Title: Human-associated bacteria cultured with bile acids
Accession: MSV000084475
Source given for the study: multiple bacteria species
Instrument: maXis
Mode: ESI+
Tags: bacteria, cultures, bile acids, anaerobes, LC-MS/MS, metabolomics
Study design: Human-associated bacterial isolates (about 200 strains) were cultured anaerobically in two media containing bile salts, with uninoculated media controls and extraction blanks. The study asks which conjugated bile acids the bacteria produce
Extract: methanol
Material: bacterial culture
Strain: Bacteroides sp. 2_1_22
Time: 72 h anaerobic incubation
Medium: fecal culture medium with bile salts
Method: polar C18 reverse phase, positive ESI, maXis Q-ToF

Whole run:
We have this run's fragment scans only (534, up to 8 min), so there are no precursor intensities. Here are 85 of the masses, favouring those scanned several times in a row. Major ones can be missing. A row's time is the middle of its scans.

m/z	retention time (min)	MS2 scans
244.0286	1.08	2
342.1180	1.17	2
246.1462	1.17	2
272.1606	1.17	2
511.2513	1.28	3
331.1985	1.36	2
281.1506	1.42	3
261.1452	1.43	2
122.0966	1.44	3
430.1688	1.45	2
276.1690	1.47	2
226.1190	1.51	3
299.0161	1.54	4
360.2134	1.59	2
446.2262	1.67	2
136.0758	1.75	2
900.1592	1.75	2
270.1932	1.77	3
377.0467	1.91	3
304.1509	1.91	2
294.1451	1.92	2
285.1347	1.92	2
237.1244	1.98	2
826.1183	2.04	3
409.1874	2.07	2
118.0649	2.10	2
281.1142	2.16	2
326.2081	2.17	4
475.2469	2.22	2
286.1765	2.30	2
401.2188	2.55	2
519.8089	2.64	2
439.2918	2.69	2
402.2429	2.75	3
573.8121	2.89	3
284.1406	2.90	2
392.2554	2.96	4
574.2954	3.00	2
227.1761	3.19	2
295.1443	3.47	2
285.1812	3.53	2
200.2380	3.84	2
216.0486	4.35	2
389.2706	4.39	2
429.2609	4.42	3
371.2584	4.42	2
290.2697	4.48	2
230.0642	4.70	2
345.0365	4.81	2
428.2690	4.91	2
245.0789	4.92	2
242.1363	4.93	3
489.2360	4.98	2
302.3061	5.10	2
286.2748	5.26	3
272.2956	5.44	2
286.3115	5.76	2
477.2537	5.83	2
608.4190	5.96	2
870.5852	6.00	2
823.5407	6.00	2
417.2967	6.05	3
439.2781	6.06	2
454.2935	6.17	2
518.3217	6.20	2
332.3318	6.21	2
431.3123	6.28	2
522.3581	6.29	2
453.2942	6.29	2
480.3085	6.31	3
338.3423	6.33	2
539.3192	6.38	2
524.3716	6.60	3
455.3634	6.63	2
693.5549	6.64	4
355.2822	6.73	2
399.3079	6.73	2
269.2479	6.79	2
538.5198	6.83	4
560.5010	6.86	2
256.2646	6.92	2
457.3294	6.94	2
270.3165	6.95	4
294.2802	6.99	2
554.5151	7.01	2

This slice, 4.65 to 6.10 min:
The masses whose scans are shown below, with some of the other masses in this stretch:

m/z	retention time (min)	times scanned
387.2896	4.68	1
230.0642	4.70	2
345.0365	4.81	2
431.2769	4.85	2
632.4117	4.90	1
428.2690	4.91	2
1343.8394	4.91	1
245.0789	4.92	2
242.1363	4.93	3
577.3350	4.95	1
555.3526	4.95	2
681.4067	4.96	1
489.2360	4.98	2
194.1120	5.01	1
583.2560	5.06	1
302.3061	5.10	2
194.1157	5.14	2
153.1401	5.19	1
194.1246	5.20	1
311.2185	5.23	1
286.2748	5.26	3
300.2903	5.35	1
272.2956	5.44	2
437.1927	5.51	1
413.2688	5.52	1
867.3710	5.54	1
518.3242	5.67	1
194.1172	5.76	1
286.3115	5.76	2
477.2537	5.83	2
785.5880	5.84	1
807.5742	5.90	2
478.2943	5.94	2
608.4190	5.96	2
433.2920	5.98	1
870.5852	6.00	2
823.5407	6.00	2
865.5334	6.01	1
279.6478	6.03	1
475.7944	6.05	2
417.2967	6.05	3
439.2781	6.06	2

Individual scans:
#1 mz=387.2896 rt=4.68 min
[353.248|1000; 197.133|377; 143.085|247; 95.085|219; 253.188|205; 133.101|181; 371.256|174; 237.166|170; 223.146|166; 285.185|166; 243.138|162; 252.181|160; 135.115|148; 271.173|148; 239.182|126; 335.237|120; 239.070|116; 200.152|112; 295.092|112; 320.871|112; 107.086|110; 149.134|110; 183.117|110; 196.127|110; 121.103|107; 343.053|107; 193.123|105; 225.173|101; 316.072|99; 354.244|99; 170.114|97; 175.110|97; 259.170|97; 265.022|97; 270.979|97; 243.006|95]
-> The ion is C25H39O3+.
Annotated peaks:
  353.248 C24H33O2+
  335.237 C24H31O+
  285.185 C19H25O2+ (loss of C6H14O)
  259.170 C17H23O2+ (loss of C8H16O)
  243.138 C16H19O2+ (loss of C9H20O)
  197.133 C15H17+ (loss of C10H22O3)
  193.123 C12H17O2+ (loss of C13H22O)
  183.117 C14H15+
  143.085 C11H11+
  133.101 C10H13+
  107.086 C8H11+
  95.085 C7H11+
Chance of each structure for C25H38O3 [M+H]+:
  Cladosporide B, CC(CO)C1CCC2(C)C3=CCC4C(C)(CCC(O)C4(C)C=O)C3=CCC12C: 0.16
  other: 0.84

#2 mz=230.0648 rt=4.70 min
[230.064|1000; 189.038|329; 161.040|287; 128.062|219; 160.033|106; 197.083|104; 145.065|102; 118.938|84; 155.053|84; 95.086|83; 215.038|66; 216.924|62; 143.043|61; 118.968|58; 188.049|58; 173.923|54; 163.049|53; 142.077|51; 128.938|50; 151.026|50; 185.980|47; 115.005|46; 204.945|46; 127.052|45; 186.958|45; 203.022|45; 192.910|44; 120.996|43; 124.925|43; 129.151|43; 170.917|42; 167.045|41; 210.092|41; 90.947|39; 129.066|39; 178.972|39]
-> Ion formula probably C13H12NOS+. A better scan would help confirm this.

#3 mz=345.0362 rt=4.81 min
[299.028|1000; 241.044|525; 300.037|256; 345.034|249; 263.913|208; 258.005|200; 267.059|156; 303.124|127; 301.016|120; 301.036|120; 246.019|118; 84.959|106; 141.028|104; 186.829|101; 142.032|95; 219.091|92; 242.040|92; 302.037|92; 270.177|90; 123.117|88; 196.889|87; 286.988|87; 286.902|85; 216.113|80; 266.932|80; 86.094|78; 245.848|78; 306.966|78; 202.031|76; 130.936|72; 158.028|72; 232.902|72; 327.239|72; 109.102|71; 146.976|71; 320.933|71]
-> Ion formula probably C16H13N2O3S2+. A better scan would help confirm this.

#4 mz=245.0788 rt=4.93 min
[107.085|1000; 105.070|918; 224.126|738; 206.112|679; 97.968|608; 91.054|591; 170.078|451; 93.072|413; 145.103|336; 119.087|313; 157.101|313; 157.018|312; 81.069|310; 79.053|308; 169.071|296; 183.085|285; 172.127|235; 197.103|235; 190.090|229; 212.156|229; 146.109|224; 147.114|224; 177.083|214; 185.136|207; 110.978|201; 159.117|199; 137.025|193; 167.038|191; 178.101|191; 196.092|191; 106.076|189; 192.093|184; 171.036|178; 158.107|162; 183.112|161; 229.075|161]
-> Ion formula probably C12H14NaO4+. Much of the strong signal is not assigned to this ion.

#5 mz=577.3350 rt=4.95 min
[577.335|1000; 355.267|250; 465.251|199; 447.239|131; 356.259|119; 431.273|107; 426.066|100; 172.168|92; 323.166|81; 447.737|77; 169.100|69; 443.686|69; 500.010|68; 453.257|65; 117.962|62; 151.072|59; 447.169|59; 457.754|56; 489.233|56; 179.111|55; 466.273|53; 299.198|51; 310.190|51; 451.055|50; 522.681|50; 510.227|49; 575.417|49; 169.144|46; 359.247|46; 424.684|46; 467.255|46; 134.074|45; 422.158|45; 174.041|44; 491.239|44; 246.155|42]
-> The ion is C30H50NaO9+. Another ion of the same compound would help confirm this.

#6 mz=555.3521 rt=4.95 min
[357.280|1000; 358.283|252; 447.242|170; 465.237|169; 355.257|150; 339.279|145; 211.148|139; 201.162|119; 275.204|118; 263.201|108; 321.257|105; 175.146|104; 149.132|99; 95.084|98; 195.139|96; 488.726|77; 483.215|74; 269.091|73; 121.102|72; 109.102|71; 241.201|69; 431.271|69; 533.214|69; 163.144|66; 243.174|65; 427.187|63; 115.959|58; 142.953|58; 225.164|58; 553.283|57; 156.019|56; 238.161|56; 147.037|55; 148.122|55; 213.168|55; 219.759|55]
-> Ion C30H51O9+, likely [M+H]+ of C30H50O9; structure open. Much of the strong signal is not assigned to this ion.

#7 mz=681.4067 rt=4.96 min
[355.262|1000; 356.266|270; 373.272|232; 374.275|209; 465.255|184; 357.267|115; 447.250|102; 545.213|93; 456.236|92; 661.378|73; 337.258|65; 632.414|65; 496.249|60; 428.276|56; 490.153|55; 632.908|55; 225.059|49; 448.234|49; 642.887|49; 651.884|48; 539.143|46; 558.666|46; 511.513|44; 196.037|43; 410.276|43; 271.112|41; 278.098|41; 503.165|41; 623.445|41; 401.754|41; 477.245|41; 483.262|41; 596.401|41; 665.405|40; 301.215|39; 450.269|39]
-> Ion formula probably C36H58NO11+. The selected precursor is its M+1 isotope peak.

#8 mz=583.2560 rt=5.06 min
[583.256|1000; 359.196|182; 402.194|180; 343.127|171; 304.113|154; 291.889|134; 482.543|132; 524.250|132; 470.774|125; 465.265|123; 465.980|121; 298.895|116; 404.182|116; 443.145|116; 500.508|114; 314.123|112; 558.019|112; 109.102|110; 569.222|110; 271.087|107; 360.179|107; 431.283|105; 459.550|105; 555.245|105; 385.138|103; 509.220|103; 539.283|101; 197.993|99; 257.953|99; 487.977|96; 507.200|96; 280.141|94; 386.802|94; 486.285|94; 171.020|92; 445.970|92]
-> Ion formula probably C33H35N4O6+.

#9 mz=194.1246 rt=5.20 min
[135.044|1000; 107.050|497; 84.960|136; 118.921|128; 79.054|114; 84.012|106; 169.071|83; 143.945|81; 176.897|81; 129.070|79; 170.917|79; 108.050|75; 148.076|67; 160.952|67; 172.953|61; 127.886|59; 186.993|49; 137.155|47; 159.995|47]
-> No formula scored well. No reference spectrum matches.

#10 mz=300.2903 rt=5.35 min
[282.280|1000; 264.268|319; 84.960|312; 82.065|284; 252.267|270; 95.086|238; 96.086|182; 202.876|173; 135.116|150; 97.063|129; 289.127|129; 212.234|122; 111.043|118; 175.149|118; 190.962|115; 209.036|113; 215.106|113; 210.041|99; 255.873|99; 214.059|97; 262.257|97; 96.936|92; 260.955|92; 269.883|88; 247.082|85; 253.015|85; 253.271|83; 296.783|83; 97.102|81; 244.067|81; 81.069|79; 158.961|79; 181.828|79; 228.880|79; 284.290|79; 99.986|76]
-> The ion is C18H38NO2+.
Annotated peaks:
  282.280 C18H36NO+ (loss of H2O)
  264.268 C18H34N+ (loss of 2 H2O)
  135.116 C10H15+
  95.086 C7H11+
  82.065 C5H8N+
  81.069 C6H9+

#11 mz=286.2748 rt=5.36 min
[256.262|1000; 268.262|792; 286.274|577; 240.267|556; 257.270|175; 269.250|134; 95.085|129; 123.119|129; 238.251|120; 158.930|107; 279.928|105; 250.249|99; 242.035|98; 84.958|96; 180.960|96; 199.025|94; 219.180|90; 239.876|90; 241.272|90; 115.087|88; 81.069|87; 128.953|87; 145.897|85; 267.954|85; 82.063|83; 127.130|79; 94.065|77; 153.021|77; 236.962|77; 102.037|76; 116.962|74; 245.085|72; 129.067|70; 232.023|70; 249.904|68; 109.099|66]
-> The ion is C17H36NO2+.

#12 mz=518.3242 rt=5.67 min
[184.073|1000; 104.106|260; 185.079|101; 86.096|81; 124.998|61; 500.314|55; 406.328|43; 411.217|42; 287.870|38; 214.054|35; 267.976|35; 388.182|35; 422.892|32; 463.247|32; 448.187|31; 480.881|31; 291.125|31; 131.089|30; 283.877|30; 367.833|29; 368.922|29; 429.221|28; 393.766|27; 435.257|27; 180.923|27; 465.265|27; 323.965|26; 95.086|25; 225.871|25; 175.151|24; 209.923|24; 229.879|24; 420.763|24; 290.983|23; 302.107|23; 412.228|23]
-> lysophosphatidylcholine; LPC 18:3; C26H48NO7P; [M+H]+.
Annotated peaks:
  500.314 C26H47NO6P+ (loss of H2O)
  184.073 C5H15NO4P+
  104.106 C5H14NO+
  86.096 C5H12N+

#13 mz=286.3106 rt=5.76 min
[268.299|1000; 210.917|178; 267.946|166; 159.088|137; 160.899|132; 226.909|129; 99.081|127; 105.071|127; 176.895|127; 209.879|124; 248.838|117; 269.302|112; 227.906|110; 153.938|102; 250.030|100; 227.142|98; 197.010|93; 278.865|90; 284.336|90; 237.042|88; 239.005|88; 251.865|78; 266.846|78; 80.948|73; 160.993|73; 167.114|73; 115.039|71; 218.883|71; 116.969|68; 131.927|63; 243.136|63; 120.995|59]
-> Probably SPB 18:0;O, C18H39NO, as [M+H]+. Much of the strong signal is not assigned to this ion.

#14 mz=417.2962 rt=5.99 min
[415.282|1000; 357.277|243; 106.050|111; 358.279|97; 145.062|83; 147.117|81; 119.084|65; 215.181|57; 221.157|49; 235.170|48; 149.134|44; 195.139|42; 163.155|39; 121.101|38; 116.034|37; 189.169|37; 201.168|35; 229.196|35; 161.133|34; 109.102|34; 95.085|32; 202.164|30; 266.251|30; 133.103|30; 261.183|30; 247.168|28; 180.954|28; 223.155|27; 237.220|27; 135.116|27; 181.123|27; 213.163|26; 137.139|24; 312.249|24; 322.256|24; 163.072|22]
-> Ion formula probably C21H41N2O6+. A better scan would help confirm this.

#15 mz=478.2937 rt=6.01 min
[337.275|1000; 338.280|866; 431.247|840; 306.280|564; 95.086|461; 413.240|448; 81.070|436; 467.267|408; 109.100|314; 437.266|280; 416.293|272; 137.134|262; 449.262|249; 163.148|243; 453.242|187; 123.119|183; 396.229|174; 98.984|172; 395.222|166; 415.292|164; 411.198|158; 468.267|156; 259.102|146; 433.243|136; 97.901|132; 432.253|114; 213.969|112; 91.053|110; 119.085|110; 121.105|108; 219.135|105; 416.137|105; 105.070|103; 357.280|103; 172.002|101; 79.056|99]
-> Level 3: LPE 18:2 | C23H44NO7P | [M+H]+.
Annotated peaks:
  437.266 C21H42O7P+ (loss of C2H3N)
  416.293 C22H43NO4P+ (loss of CH2O3)
  396.229 C21H35NO4P+
  395.222 C21H34NO4P+•
  337.275 C21H37O3+ (loss of C2H8NO4P)
  306.280 C20H36NO+ (loss of C3H9O6P)
  163.148 C12H19+
  119.085 C9H11+
  105.070 C8H9+
  98.984 H4O4P+
  95.086 C7H11+
  81.070 C6H9+

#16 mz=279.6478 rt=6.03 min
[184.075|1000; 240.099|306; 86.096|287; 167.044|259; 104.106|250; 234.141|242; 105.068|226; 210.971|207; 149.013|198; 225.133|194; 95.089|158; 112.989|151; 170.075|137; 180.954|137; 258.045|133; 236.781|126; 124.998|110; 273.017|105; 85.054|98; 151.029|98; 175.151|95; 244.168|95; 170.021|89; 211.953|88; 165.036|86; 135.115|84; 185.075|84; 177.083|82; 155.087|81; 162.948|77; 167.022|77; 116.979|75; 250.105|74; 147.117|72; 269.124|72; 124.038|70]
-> No formula scored well. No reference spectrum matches.

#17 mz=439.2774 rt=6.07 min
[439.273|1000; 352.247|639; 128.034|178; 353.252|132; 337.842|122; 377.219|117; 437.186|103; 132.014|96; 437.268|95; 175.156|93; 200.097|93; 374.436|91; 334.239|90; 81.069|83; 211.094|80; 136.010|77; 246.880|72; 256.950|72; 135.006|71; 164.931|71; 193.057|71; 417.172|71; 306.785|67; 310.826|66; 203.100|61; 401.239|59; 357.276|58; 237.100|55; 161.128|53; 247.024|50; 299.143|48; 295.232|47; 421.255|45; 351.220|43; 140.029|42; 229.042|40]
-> Low-mass fragments fit 128.034 C5H6NO3+, 81.069 C6H9+. No formula scored well. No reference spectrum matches.

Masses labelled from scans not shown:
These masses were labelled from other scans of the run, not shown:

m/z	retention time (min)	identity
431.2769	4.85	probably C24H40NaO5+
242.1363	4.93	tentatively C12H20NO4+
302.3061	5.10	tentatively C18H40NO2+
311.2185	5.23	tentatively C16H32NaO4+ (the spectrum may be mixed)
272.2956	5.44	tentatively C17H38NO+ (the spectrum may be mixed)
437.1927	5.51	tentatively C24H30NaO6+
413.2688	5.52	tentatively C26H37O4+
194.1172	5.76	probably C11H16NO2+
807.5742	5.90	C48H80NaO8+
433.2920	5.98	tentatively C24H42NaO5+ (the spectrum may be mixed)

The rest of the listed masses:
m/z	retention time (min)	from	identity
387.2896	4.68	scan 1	C25H39O3+
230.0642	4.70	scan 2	tentatively C13H12NOS+
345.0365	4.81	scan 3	tentatively C16H13N2O3S2+
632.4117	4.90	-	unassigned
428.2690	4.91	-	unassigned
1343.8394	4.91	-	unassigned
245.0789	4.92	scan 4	tentatively C12H14NaO4+ (the spectrum may be mixed)
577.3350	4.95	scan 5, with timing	probably [M+Na]+ of the molecule that gives 555.3526 (C30H50O9)
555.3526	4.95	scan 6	probably C30H50O9 [M+H]+ (the spectrum may be mixed)
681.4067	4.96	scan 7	perhaps an isotope peak of C36H58NO11+
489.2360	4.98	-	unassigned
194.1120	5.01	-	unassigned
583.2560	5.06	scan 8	tentatively C33H35N4O6+
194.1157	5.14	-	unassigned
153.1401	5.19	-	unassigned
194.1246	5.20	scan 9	unassigned
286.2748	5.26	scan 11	probably C17H36NO2+
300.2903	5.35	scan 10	C18H38NO2+
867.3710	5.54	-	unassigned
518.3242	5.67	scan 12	LPC 18:3, C26H48NO7P [M+H]+
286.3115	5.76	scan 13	likely SPB 18:0;O, C18H39NO [M+H]+ (the spectrum may be mixed)
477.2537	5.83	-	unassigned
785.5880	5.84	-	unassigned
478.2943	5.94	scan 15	LPE 18:2, C23H44NO7P [M+H]+
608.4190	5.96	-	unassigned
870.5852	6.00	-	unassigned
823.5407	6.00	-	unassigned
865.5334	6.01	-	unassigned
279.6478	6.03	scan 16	unassigned
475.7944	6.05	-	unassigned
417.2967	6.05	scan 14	tentatively C21H41N2O6+
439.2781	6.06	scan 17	unassigned

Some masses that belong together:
- At 4.95 min, 2 masses probably come from one molecule, C30H50O9: 555.3526 [M+H]+ and 577.3350 [M+Na]+.